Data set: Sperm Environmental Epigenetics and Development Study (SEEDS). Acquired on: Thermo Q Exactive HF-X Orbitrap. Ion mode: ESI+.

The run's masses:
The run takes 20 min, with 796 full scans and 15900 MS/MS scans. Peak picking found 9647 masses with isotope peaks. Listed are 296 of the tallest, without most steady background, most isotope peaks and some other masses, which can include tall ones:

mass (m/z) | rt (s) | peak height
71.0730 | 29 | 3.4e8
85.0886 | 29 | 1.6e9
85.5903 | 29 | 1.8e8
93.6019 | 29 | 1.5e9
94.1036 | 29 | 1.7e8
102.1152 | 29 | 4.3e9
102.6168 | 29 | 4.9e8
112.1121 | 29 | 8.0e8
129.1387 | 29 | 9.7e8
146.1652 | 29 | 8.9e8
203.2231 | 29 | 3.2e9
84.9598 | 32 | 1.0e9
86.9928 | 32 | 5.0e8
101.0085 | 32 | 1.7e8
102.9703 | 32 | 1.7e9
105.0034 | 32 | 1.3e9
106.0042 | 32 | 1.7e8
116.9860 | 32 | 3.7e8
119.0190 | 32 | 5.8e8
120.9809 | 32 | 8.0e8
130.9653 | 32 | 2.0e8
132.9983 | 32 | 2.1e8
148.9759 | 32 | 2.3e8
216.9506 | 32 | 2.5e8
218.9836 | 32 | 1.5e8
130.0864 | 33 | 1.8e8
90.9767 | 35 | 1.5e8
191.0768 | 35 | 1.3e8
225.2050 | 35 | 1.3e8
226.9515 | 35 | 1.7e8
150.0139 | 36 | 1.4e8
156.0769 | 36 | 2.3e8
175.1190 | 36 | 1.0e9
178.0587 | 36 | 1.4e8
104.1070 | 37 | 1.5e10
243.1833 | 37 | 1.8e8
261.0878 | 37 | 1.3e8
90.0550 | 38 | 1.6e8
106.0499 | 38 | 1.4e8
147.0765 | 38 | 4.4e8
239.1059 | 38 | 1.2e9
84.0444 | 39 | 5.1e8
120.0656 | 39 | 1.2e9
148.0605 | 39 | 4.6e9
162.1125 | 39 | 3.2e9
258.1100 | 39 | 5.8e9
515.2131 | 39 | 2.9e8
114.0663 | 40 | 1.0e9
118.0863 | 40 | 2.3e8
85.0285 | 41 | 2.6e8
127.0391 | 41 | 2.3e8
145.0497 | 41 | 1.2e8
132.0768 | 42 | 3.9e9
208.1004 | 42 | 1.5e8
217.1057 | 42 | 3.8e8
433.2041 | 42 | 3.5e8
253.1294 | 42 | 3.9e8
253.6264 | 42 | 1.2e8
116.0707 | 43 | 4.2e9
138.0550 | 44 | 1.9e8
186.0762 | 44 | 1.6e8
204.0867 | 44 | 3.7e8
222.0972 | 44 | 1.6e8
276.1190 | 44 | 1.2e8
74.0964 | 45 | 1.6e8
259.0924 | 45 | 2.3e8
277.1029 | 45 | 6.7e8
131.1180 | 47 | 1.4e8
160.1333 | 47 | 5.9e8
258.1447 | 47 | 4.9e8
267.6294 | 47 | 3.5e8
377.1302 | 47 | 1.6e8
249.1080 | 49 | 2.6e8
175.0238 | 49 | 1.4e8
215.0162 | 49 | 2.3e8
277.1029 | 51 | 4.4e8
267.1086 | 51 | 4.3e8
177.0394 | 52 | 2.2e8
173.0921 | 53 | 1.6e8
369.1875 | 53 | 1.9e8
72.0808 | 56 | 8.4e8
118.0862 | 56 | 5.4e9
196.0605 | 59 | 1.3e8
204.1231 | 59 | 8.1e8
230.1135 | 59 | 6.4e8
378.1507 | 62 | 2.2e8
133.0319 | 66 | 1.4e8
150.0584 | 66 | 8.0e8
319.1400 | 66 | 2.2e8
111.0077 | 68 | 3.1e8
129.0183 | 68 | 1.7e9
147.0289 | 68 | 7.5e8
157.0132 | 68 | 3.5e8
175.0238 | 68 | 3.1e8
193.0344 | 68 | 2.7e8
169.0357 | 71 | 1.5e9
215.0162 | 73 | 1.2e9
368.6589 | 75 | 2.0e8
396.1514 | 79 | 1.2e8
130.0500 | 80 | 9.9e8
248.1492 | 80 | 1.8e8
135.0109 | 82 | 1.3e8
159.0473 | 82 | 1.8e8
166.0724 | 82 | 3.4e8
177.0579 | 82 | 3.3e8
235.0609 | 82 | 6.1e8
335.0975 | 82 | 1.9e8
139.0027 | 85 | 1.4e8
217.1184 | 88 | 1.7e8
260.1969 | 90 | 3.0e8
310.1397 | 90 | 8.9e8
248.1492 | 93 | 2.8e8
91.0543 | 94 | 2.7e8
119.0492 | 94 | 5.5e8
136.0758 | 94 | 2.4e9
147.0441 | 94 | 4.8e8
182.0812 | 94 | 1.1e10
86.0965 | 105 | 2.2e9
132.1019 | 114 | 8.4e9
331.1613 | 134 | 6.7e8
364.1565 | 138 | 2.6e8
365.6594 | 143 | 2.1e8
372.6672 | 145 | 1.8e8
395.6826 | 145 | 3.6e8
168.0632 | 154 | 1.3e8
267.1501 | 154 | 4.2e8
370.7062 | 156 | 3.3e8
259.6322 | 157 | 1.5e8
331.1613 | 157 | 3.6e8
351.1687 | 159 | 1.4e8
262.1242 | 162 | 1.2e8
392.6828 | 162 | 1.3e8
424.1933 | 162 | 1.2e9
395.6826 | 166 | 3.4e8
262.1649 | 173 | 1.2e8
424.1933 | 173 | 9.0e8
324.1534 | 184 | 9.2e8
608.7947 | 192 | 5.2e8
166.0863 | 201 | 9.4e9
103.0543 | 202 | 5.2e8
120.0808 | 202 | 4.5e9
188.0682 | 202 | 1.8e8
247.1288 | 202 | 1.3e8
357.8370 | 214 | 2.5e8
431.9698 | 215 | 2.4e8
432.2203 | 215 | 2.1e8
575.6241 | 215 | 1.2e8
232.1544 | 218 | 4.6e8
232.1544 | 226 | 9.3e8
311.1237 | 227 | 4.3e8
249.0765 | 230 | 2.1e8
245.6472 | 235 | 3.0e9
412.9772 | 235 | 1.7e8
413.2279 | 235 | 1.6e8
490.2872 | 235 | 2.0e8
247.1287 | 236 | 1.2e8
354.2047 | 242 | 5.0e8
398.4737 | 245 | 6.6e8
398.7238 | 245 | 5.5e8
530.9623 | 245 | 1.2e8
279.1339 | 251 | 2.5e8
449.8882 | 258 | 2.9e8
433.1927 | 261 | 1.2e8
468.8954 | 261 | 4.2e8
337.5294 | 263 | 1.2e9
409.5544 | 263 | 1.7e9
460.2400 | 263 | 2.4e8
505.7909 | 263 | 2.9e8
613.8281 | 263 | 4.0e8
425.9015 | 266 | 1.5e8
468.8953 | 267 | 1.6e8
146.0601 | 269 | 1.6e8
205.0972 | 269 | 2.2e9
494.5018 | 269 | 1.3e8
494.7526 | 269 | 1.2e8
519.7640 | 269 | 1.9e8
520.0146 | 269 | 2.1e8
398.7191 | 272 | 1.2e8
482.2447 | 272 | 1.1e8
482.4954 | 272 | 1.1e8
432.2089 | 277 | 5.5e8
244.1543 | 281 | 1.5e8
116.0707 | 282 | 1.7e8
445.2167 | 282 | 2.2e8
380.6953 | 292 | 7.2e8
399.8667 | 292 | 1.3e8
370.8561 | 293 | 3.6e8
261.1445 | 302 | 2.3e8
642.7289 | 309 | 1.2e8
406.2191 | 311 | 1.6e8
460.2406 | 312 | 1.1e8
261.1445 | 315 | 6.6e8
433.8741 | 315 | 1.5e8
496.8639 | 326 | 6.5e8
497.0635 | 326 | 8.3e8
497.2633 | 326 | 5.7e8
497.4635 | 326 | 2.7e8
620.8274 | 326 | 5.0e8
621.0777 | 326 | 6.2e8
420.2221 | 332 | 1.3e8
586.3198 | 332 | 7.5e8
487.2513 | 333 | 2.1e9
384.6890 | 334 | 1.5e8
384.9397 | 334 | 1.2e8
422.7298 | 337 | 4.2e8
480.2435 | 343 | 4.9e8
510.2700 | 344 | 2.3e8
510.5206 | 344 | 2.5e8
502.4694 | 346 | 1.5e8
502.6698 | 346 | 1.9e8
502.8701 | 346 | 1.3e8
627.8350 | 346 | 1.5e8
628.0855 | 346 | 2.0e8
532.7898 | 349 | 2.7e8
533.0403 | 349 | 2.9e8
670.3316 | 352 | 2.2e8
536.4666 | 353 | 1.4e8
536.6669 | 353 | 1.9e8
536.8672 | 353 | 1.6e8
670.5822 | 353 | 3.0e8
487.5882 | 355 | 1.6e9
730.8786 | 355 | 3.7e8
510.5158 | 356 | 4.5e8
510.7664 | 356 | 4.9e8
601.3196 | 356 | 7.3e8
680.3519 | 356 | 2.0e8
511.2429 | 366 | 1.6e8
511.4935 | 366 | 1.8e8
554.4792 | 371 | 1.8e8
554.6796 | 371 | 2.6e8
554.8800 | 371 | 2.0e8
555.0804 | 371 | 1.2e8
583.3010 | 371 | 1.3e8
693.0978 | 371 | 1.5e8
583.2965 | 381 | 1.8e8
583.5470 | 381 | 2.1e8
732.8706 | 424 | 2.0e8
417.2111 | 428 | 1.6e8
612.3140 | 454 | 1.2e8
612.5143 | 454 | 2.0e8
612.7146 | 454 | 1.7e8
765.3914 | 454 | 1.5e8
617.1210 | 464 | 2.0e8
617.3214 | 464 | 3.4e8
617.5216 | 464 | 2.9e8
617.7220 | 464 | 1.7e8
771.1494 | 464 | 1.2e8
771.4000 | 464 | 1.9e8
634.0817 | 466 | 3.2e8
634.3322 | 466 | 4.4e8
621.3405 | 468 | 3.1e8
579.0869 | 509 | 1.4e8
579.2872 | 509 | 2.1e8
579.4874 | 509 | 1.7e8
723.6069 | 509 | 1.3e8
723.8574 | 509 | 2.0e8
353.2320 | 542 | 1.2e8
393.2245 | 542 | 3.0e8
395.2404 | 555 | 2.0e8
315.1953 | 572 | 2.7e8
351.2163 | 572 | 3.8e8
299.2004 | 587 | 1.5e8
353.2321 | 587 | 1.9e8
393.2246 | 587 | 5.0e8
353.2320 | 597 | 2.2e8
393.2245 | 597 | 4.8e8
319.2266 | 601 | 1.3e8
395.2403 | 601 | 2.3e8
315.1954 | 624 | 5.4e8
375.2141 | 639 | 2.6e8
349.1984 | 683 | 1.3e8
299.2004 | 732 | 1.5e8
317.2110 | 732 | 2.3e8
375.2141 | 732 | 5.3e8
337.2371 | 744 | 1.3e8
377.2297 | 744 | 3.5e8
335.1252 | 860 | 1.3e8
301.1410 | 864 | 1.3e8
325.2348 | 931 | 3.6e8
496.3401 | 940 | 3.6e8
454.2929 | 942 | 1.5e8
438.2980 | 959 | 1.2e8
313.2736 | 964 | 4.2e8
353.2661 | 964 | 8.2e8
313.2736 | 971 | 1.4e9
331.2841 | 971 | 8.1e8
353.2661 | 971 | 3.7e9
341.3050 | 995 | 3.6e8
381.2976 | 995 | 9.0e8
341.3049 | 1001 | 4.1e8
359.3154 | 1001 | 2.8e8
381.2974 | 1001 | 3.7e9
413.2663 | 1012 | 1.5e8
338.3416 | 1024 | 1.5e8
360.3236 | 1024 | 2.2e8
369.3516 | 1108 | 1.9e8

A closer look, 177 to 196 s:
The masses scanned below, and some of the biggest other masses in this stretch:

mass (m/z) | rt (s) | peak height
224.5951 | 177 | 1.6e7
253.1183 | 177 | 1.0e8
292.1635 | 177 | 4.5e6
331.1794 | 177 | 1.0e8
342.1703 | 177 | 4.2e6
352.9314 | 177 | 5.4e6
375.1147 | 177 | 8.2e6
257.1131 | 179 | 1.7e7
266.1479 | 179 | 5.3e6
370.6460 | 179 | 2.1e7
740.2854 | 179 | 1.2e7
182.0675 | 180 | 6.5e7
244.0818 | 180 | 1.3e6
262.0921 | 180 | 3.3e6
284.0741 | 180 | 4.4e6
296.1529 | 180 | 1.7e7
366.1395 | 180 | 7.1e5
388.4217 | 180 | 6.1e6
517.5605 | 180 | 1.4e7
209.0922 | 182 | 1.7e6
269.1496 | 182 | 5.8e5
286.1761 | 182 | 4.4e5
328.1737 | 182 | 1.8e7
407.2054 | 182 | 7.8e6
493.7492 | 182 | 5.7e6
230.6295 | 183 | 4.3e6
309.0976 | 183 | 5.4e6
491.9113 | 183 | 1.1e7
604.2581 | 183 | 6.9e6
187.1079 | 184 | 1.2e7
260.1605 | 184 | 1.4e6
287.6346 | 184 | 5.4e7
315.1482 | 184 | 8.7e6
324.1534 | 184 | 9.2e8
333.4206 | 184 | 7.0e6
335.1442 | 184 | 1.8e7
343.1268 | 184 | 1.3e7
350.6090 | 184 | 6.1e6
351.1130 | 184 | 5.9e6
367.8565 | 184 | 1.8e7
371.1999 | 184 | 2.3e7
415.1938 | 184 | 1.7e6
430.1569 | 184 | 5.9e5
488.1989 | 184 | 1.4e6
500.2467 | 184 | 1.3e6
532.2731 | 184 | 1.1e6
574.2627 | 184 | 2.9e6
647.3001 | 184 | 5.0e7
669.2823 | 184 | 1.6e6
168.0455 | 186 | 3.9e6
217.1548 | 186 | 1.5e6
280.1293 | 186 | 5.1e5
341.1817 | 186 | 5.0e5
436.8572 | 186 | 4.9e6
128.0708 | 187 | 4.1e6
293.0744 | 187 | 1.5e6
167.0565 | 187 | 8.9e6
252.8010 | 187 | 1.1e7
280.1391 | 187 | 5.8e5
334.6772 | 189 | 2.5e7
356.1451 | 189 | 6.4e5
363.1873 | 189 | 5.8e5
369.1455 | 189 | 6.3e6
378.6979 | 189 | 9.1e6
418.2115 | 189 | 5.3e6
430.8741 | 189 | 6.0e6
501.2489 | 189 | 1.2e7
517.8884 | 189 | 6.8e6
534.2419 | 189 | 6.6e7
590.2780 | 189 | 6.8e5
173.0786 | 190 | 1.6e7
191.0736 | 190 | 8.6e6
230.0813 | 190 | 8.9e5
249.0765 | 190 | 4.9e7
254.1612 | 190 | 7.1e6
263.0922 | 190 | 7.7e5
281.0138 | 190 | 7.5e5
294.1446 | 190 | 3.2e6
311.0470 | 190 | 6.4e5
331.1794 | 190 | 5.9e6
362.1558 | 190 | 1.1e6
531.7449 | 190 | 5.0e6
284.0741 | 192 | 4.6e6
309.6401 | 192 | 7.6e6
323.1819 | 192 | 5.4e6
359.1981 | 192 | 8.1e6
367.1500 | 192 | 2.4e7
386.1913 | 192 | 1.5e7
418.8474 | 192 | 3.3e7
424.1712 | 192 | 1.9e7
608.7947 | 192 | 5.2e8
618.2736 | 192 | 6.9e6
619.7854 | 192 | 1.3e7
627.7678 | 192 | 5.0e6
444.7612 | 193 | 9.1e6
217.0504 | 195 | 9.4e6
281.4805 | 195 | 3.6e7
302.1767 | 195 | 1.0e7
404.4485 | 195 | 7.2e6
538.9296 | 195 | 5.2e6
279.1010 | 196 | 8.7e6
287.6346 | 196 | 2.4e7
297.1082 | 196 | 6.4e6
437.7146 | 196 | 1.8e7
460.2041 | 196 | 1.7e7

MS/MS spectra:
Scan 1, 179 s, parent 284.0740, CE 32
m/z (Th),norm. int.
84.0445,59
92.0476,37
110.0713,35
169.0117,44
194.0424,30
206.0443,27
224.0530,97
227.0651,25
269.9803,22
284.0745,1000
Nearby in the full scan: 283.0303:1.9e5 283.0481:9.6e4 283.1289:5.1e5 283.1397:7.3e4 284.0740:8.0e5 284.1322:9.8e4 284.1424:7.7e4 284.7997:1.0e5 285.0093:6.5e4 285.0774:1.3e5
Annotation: Ion C10H15NNaO7+, likely [M+Na]+ of C10H15NO7; structure open. Estimated probability 0.95. Class: Carboxylic acids and derivatives.
Candidates for C10H15NO7 [M+Na]+, with the chance of each: O=CC(O)C(O)C(O)C(=O)N1CCCC1C(=O)O (in silico): 0.06; COC(=O)C(O)C(O)C(=O)N1CCCC1C(=O)O (in silico): 0.04; not listed: 0.90

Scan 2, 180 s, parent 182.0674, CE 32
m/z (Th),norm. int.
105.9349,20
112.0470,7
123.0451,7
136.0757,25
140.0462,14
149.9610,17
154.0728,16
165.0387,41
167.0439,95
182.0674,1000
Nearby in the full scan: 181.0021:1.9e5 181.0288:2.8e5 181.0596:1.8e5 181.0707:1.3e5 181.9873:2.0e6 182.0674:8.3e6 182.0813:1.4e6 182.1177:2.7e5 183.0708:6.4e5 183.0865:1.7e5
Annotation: Ion C6H8N5O2+, likely [M+H]+ of C6H7N5O2; structure open. Estimated probability 0.99. Class: Imidazopyrimidines.
Candidates for C6H7N5O2 [M+H]+, with the chance of each: 2-imino-7-methyl-3H-purine-6,8-diol, Cn1c(=O)[nH]c2[nH]c(N)nc(=O)c21: 0.07; 2-amino-8-methoxy-1,7-dihydropurin-6-one, COc1nc2nc(N)[nH]c(=O)c2[nH]1: 0.04; not listed: 0.89

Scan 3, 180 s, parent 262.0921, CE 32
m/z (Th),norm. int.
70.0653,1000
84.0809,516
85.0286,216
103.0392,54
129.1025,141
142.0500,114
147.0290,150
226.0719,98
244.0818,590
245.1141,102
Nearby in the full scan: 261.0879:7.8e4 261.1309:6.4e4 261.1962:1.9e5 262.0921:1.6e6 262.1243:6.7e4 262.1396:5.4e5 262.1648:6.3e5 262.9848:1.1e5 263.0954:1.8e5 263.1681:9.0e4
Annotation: Comes out with scan 1, and together they fit one molecule, C10H15NO7, as [M+Na]+ there and [M+H]+ here. The ion is then C10H16NO7+.
Candidates for C10H15NO7 [M+H]+, with the chance of each: O=CC(O)C(O)C(O)C(=O)N1CCCC1C(=O)O (in silico): 0.12; O=C(O)C1CCCN1C(=O)C1OC(O)C(O)C1O (in silico): 0.04; not listed: 0.84

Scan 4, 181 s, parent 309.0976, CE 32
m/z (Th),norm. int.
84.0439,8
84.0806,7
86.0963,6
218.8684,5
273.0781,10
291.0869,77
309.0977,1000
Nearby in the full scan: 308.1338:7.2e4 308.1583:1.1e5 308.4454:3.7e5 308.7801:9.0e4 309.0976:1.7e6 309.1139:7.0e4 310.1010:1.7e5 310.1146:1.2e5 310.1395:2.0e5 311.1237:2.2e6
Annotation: Losses from the precursor: H2O to 291.0869. Small ions: 86.0963 C5H12N+, 84.0806 C5H10N+, 84.0439 C4H6NO+. Candidate ion formulas, none certain: C16H13N4O3+ 0.61. The first would be C16H12N4O3 as [M+H]+. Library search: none.

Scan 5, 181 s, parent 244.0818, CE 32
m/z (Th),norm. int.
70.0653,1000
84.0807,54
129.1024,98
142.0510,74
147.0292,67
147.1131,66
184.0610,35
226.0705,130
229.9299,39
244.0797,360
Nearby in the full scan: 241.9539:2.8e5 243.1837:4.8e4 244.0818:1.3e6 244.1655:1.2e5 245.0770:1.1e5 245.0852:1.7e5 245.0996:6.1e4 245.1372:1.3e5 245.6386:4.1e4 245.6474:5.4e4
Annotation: The ion is C10H14NO6+. Another ion of the same compound would help confirm this. Estimated probability 0.96.

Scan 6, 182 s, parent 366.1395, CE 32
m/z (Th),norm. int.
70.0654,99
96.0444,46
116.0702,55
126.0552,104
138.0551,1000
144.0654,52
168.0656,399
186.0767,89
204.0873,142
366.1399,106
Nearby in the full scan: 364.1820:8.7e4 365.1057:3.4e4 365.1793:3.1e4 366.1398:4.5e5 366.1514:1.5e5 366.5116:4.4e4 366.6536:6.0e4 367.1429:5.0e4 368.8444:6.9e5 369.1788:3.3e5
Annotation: Level 2: Gal.beta.1-4GlcNAc | C14H25NO11 | [M+H-H2O]+ | CC(=O)NC1C(O)OC(CO)C(OC2OC(CO)C(O)C(O)C2O)C1O The isomer Glycan Lacto-N-biose (CC(=O)NC1C(O)OC(CO)C(O)C1OC1OC(CO)C(O)C(O)C1O) fits about as well.

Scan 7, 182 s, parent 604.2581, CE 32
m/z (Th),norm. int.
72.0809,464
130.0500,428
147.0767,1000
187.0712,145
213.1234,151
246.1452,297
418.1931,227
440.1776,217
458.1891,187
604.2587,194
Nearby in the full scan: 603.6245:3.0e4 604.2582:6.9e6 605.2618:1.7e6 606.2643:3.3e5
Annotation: Ion C23H38N7O12+, likely [M+H]+ of C23H37N7O12; structure open. Estimated probability 0.97. Class: Polypeptides.

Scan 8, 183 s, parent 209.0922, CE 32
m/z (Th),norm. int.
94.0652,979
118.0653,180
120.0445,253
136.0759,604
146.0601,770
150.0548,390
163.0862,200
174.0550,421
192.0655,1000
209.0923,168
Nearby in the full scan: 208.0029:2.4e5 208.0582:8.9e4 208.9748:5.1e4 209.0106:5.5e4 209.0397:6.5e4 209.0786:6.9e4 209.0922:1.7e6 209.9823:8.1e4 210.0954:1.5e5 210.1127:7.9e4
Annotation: Level 2: Kynurenine | C10H12N2O3 | [M+H]+ | Nc1ccccc1C(=O)CC(N)C(=O)O

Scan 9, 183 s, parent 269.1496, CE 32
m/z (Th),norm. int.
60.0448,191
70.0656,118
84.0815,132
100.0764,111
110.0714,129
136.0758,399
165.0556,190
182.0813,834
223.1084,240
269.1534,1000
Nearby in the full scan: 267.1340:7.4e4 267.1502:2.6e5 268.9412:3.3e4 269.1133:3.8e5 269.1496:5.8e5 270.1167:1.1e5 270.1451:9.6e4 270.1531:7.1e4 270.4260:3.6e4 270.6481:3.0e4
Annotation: Losses from the precursor: C2H6O to 223.1084. Small ions: 136.0758 C8H10NO+, 84.0815 C5H10N+, 70.0656 C4H8N+, 60.0448 C2H6NO+. Possible markers: 136.0758 (tyrosine immonium), 84.0815 (lysine or pipecolate immonium). Candidate ion formulas, none certain: C13H21N2O4+ 0.86. The first would be C13H20N2O4 as [M+H]+. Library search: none.

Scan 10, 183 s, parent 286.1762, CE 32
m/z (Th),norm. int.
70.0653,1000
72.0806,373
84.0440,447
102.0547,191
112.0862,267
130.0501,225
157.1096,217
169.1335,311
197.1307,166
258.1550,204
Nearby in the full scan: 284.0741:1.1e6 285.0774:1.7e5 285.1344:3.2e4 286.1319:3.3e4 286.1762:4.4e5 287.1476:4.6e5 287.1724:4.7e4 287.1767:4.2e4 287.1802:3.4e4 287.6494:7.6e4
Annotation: Tentative composition C13H24N3O4+. Estimated probability 0.74.
Candidates for C13H23N3O4 [M+H]+, with the chance of each: Pro-Val-Ala, CC(NC(=O)C(NC(=O)C1CCCN1)C(C)C)C(=O)O: 0.05; Val-Pro-Ala, CC(NC(=O)C1CCCN1C(=O)C(N)C(C)C)C(=O)O: 0.05; not listed: 0.90

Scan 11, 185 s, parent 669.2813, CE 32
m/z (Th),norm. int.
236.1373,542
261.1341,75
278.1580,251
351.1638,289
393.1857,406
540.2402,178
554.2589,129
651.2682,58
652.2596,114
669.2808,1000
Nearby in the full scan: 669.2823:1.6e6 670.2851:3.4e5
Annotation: Losses from the precursor: C5H7NO3 to 540.2402. Ion C25H42N8NaO12+, likely [M+Na]+ of C25H42N8O12; structure open. Estimated probability 0.83.

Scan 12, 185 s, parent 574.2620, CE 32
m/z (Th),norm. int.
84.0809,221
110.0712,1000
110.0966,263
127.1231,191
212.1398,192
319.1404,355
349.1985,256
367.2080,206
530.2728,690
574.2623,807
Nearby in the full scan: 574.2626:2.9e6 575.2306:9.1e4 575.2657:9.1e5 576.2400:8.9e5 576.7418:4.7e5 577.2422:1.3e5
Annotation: Losses from the precursor: CO2 to 530.2728. Small ions: 127.1231 C7H15N2+, 110.0966 C7H12N+, 110.0712 C5H8N3+, 84.0809 C5H10N+. Possible markers: 110.0712 (histidine immonium), 84.0809 (lysine or pipecolate immonium). Candidate ion formulas, none certain: C26H36N7O8+ 0.14. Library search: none.

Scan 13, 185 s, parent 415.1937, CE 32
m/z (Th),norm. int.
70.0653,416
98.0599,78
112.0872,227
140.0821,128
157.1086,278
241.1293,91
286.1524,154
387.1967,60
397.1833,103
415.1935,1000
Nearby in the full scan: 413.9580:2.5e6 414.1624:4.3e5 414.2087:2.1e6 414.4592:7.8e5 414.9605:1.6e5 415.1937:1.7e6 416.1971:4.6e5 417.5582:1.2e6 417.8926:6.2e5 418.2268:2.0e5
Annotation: Losses from the precursor: H2O to 397.1833. Ion C16H27N6O7+, likely [M+H]+ of C16H26N6O7; structure open. Estimated probability 0.77.

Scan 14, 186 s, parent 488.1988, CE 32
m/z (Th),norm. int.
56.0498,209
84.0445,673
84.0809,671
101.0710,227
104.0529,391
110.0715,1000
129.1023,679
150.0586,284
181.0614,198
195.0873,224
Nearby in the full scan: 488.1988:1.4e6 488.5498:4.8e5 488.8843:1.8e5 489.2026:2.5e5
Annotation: Small ions: 129.1023 C6H13N2O+, 110.0715 C5H8N3+, 101.0710 C4H9N2O+, 84.0809 C5H10N+, 84.0445 C4H6NO+. Possible markers: 110.0715 (histidine immonium), 84.0809 (lysine or pipecolate immonium), 84.0445 (glutamate or glutamine fragment). No confident formula. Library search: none.

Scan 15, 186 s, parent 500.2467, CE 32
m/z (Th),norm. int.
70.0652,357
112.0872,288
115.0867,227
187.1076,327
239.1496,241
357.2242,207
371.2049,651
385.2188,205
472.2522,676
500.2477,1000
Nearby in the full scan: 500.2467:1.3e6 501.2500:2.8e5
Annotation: Losses from the precursor: CO to 472.2522, C5H7NO3 to 371.2049. Small ions: 115.0867 C5H11N2O+, 112.0872 C5H10N3+, 70.0652 C4H8N+. Possible markers: 70.0652 (proline immonium). No confident formula. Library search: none.

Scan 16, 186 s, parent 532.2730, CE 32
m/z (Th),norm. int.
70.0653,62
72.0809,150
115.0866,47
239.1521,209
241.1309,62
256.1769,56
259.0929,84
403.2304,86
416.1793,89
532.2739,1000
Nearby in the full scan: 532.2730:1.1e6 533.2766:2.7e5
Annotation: Ion C21H38N7O9+, likely [M+H]+ of C21H37N7O9; structure open. Estimated probability 0.98.
Candidates for C21H37N7O9 [M+H]+, with the chance of each: CC(C)C(N)C(=O)NC(CCCNC(=N)N)C(=O)NC(CCC(=O)O)C(=O)NC(CCC(=O)O)C(=O)O (in silico): 0.13; not listed: 0.87

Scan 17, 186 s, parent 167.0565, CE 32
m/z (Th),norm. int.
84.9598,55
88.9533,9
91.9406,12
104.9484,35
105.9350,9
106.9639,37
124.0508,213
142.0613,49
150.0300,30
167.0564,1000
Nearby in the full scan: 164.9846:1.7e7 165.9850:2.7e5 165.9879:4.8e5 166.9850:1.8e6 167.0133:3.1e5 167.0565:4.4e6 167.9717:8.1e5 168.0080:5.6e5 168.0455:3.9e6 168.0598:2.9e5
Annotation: Ion C6H7N4O2+, likely [M+H]+ of C6H6N4O2; structure open. Estimated probability 0.99.

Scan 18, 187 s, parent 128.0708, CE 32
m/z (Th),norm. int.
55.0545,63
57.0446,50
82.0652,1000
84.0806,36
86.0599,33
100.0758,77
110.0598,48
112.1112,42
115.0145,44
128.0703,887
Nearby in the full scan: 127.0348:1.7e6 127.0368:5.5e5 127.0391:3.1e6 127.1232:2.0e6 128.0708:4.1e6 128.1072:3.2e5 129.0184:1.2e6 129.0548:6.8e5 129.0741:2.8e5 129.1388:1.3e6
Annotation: The ion is C6H10NO2+. Estimated probability 1.00.
Candidates, with the chance of each: O=C(O)C1=NCCCC1 as [M+H]+: 0.16; Isoguvacine, O=C(O)C1=CCNCC1 as [M+H]+: 0.07; O=C(O)C1CCC(O)CN1 as [M+H-H2O]+: 0.04; 4-Methylene-proline, C=C1CNC(C(=O)O)C1 as [M+H]+: 0.04; not listed: 0.69

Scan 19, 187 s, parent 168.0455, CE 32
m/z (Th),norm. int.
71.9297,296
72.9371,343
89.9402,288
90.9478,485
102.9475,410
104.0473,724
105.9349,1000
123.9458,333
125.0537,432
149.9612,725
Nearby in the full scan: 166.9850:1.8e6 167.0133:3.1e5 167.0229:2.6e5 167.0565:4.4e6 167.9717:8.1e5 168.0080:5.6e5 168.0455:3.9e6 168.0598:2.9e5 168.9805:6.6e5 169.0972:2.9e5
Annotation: Tentative composition C6H11NNaOS+. This spectrum alone may not be enough to confirm it. Much of the strong signal is not assigned to this ion.

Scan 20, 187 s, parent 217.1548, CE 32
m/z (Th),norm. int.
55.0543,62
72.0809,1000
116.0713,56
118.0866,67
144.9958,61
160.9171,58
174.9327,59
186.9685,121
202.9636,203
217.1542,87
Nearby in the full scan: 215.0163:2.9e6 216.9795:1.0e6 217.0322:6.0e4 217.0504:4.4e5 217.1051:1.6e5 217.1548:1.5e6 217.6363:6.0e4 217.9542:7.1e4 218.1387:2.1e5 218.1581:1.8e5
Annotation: Ion C10H21N2O3+, likely [M+H]+ of C10H20N2O3; structure open. Estimated probability 0.84. The spectrum may be mixed.
Candidates for C10H20N2O3 [M+H]+, with the chance of each: Valylvaline, CC(C)C(N)C(=O)NC(C(=O)O)C(C)C: 0.23; 2-(2-aminopentanoylamino)-3-methylbutanoic acid, CCCC(N)C(=O)NC(C(=O)O)C(C)C: 0.07; not listed: 0.70

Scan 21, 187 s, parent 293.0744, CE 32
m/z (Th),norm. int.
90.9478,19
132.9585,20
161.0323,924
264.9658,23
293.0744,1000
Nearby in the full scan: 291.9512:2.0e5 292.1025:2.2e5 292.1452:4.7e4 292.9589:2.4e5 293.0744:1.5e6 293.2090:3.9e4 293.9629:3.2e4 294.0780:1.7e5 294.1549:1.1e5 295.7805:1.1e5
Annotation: Losses from the precursor: C5H8O4 to 161.0323. Ion C11H14N2NaO6+, likely [M+Na]+ of C11H14N2O6; structure open. Estimated probability 0.83.

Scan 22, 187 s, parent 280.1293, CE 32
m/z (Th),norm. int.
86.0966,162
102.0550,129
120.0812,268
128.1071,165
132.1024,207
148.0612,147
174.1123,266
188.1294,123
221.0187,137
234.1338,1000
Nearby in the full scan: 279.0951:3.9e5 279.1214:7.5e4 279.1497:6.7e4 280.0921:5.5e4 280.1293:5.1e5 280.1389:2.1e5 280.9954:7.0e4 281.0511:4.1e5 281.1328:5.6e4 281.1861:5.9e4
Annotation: Tentative composition C13H18N3O4+. This spectrum alone may not be enough to confirm it.

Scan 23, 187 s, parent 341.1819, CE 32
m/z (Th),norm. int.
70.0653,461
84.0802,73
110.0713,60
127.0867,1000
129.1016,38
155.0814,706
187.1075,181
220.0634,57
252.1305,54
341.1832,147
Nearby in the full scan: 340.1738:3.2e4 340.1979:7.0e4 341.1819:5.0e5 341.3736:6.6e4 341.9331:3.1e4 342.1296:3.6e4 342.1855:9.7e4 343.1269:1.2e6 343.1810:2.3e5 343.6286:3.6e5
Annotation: Ion C15H25N4O5+, likely [M+H]+ of C15H24N4O5; structure open. Estimated probability 0.97.

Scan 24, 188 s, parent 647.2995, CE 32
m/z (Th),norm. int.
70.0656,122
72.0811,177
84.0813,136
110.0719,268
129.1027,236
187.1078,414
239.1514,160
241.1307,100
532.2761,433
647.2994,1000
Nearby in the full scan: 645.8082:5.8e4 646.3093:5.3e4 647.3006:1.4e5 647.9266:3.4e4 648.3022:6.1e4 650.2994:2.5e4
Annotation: Elutes with scan 11, and the two masses fit one molecule, C25H42N8O12, as [M+Na]+ there and [M+H]+ here. That would make the ion C25H43N8O12+.
Candidates for C25H42N8O12 [M+H]+, with the chance of each: CC(C)C(NC(=O)C(N)CC(=O)O)C(=O)NC(CCCNC(=N)N)C(=O)NC(CCC(=O)O)C(=O)NC(CCC(=O)O)C(=O)O (in silico): 0.20; not listed: 0.80

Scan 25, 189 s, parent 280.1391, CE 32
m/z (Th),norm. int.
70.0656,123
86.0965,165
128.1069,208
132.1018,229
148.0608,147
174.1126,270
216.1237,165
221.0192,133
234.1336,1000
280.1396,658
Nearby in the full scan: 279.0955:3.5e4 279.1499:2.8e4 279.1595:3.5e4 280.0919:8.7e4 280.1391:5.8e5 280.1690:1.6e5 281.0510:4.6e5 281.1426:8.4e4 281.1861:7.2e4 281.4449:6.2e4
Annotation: Ion C11H22NO7+, likely [M+H]+ of C11H21NO7; structure open. Estimated probability 0.99.

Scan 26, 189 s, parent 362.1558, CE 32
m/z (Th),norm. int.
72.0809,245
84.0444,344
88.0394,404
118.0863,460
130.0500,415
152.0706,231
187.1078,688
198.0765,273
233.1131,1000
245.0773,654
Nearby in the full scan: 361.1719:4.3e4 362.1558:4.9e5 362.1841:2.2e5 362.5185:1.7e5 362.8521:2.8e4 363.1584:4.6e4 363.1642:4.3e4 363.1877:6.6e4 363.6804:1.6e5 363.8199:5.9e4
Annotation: Ion C14H24N3O8+, likely [M+H]+ of C14H23N3O8; structure open. Estimated probability 1.00. Class: Carboxylic acids and derivatives.
Candidates for C14H23N3O8 [M+H]+, with the chance of each: CC(C)C(NC(=O)C(CC(=O)O)NC(=O)CCC(N)C(=O)O)C(=O)O (in silico): 0.11; not listed: 0.89

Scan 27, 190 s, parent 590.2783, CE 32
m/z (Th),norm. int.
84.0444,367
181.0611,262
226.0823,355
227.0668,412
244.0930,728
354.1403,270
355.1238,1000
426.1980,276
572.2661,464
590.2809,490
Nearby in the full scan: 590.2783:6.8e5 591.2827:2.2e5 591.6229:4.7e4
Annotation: Ion C23H40N7O11+, likely [M+H]+ of C23H39N7O11; structure open. Estimated probability 0.98.
Candidates for C23H39N7O11 [M+H]+, with the chance of each: CC(C)C(NC(=O)C(CCC(N)=O)NC(=O)C(CC(=O)O)NC(=O)C(N)CCC(N)=O)C(=O)NC(C(=O)O)C(C)O (in silico): 0.12; not listed: 0.88

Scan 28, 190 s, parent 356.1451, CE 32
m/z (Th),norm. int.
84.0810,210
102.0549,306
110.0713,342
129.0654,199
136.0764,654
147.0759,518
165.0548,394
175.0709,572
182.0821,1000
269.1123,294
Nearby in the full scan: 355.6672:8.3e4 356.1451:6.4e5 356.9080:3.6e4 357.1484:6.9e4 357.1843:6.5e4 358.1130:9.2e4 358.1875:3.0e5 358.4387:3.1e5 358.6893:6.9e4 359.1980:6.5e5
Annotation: [M+H]+ of C15H21N3O7; a weak lead is Ser-Ser-Tyr, NC(CO)C(=O)NC(CO)C(=O)NC(Cc1ccc(O)cc1)C(=O)O or something close to it. Estimated probability 0.67.

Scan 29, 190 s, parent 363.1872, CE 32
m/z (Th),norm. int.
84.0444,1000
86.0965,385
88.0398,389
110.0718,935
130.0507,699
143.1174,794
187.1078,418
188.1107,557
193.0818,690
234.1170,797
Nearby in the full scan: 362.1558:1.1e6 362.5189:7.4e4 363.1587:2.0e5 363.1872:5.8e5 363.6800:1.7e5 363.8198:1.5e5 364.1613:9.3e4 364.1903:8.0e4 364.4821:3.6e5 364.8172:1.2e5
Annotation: Ion C14H27N4O7+, likely [M+H]+ of C14H26N4O7; structure open. Estimated probability 0.98.
Candidates for C14H26N4O7 [M+H]+, with the chance of each: CCC(C)C(NC(=O)CN)C(=O)NC(CO)C(=O)NC(CO)C(=O)O (in silico): 0.07; CC(C)CC(NC(=O)CN)C(=O)NC(CO)C(=O)NC(CO)C(=O)O (in silico): 0.04; not listed: 0.89

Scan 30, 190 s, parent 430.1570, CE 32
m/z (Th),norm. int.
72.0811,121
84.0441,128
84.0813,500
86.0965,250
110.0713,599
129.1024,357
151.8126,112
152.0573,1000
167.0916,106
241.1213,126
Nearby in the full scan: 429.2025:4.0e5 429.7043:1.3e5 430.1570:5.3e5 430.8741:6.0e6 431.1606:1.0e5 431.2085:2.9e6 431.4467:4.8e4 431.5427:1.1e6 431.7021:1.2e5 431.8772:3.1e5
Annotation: Small ions: 129.1024 C6H13N2O+, 110.0713 C5H8N3+, 86.0965 C5H12N+, 84.0813 C5H10N+, 84.0441 C4H6NO+. Possible markers: 110.0713 (histidine immonium), 86.0965 (leucine or isoleucine immonium), 84.0813 (lysine or pipecolate immonium). Candidate ion formulas, none certain: C16H24N5O9+ 0.58. The first would be C16H23N5O9 as [M+H]+. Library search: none. The spectrum may be mixed.

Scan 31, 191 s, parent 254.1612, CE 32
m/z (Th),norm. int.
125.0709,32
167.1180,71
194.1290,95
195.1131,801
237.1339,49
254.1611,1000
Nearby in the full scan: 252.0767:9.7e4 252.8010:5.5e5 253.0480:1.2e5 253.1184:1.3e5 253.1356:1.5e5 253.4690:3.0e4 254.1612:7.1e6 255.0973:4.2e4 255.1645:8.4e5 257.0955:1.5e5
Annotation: [M+H]+ of C11H19N5O2; a weak lead is Verpacamide A, NC(N)=NCCCC1NC(=O)C2CCCN2C1=O or something close to it. Estimated probability 0.60.

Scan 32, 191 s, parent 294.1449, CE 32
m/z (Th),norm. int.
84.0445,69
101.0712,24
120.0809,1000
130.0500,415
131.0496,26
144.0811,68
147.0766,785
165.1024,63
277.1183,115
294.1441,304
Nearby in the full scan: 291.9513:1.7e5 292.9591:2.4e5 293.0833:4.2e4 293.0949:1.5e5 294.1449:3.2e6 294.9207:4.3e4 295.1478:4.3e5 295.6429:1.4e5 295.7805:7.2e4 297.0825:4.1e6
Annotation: Putatively Phe-Gln (C14H19N3O4, [M+H]+): NC(=O)CCC(NC(=O)C(N)Cc1ccccc1)C(=O)O

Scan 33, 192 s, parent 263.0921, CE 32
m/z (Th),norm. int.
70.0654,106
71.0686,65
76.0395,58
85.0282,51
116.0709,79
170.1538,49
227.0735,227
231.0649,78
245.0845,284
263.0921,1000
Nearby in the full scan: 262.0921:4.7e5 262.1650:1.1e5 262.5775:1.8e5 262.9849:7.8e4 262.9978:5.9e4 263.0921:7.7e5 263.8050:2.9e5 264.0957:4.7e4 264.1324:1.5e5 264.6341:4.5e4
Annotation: Small ions: 116.0709 C5H10NO2+, 85.0282 C4H5O2+, 76.0395 C2H6NO2+, 70.0654 C4H8N+. Possible markers: 70.0654 (proline immonium). No confident formula. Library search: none. The spectrum may be mixed.

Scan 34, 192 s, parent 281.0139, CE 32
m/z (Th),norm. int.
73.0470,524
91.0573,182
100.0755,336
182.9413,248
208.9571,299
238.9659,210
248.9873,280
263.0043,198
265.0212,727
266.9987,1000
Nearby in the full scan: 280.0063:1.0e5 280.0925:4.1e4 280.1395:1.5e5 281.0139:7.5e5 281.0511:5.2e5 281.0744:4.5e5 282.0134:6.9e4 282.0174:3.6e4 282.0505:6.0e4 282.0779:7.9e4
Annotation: Likely inorganic or metal-containing ion. Estimated probability 0.80. The spectrum may be mixed.

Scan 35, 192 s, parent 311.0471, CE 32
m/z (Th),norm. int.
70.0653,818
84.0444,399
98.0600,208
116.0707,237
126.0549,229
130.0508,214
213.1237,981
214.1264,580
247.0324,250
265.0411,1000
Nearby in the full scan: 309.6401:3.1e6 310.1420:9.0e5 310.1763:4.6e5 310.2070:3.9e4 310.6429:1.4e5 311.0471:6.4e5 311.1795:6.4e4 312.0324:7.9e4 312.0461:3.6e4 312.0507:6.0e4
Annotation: Losses from the precursor: CH2O2 to 265.0411, CH2O2 + H2O to 247.0324. Small ions: 126.0549 C6H8NO2+, 116.0707 C5H10NO2+, 98.0600 C5H8NO+, 84.0444 C4H6NO+, 70.0653 C4H8N+. Possible markers: 84.0444 (glutamate or glutamine fragment), 70.0653 (proline immonium). No confident formula. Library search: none.

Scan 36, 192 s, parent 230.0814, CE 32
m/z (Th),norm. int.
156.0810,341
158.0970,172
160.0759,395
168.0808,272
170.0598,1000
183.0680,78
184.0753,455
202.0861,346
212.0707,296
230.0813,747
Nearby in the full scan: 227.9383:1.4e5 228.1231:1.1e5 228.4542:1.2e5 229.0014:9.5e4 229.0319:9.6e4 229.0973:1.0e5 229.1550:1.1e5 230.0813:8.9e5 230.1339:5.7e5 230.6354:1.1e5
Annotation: Precursor ion composition C13H12NO3+; no structure assigned.

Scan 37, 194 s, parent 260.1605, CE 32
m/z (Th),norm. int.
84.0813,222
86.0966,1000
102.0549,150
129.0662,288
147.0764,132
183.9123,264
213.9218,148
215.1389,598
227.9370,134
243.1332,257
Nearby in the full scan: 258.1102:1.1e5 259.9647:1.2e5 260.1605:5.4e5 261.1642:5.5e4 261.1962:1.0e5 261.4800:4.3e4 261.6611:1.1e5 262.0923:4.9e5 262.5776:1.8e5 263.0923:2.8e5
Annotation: Ion C11H22N3O4+, likely [M+H]+ of C11H21N3O4; structure open. Estimated probability 0.98.

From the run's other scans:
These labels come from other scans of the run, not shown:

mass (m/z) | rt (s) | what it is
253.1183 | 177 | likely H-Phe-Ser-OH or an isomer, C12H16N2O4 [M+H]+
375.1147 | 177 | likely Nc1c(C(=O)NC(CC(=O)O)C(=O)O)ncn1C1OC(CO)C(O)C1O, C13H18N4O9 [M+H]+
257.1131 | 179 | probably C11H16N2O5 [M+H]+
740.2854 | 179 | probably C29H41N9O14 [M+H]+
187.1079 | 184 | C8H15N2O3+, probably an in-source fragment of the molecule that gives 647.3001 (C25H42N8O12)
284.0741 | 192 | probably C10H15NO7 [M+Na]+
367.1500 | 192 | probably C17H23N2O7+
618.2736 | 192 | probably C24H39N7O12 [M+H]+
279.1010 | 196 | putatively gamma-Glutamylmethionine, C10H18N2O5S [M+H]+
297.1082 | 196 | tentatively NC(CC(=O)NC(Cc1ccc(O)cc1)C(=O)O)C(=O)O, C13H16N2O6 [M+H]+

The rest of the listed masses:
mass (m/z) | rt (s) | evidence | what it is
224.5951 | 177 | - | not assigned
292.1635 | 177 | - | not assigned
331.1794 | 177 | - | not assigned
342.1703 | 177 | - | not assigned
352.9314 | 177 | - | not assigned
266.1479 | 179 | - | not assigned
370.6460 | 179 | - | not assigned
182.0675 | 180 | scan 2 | probably C6H7N5O2 [M+H]+
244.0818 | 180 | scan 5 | probably C10H14NO6+
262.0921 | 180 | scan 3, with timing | probably [M+H]+ of the molecule that gives 284.0741 (C10H15NO7)
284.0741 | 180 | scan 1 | probably C10H15NO7 [M+Na]+
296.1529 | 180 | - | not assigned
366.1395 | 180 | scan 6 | putatively Gal.beta.1-4GlcNAc or an isomer, C14H25NO11 [M+H-H2O]+
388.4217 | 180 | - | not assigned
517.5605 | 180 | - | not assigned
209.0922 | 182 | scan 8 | putatively Kynurenine, C10H12N2O3 [M+H]+
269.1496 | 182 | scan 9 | not assigned
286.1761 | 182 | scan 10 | tentatively C13H24N3O4+
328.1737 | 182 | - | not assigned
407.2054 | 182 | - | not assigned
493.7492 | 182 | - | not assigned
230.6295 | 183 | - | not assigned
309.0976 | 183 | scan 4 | not assigned
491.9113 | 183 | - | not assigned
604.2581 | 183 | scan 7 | probably C23H37N7O12 [M+H]+
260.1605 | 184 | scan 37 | probably C11H21N3O4 [M+H]+
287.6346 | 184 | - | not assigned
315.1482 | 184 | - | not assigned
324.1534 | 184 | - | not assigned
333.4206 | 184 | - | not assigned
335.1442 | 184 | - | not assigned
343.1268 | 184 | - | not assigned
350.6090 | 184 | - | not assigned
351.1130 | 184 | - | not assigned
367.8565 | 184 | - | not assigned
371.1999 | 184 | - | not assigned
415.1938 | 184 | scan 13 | probably C16H26N6O7 [M+H]+
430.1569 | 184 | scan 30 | not assigned
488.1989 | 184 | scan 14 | not assigned
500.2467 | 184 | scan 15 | not assigned
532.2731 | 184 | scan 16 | probably C21H37N7O9 [M+H]+
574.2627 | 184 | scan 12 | not assigned
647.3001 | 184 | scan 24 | probably C25H42N8O12 [M+H]+
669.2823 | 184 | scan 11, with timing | probably [M+Na]+ of the molecule that gives 647.3001 (C25H42N8O12)
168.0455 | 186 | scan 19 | tentatively C6H11NNaOS+ (the spectrum may be mixed)
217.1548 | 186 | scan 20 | probably C10H20N2O3 [M+H]+ (the spectrum may be mixed)
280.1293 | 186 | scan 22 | tentatively C13H18N3O4+
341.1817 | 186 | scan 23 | probably C15H24N4O5 [M+H]+
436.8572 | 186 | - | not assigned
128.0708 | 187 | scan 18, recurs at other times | C6H10NO2+ (perhaps background, or a peak's tail)
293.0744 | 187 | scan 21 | probably C11H14N2O6 [M+Na]+
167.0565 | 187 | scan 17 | probably C6H6N4O2 [M+H]+
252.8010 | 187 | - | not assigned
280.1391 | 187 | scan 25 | probably C11H21NO7 [M+H]+
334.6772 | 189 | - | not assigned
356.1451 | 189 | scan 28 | tentatively Ser-Ser-Tyr or an isomer, C15H21N3O7 [M+H]+
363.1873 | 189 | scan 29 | probably C14H26N4O7 [M+H]+
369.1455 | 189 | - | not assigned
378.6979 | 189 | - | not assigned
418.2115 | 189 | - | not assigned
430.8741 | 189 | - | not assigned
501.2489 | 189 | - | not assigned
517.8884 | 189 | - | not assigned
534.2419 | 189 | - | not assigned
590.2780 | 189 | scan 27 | probably C23H39N7O11 [M+H]+
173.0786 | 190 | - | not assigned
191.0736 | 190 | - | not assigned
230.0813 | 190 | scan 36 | C13H12NO3+
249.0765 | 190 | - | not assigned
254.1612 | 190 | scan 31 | tentatively Verpacamide A or an isomer, C11H19N5O2 [M+H]+
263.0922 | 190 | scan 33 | not assigned
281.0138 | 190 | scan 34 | probably an inorganic or metal-containing ion
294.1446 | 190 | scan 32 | putatively Phe-Gln, C14H19N3O4 [M+H]+
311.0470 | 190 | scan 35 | not assigned
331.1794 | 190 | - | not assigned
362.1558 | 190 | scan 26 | probably C14H23N3O8 [M+H]+
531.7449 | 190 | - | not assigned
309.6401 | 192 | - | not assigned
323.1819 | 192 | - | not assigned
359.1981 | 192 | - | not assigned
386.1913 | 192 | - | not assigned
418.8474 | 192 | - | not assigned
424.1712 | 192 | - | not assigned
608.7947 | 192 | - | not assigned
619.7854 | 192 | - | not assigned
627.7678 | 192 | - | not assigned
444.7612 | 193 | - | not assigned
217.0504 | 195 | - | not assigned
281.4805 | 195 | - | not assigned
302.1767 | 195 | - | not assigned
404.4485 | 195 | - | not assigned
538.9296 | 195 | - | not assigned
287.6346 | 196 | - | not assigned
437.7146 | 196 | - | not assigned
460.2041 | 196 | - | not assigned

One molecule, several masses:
- At 180 s, 2 masses probably come from one molecule, C10H15NO7: 284.0741 [M+Na]+ and 262.0921 [M+H]+.
- At 184 s, 3 masses probably come from one molecule, C25H42N8O12: 647.3001 [M+H]+, 669.2823 [M+Na]+ and 187.1079 fragment.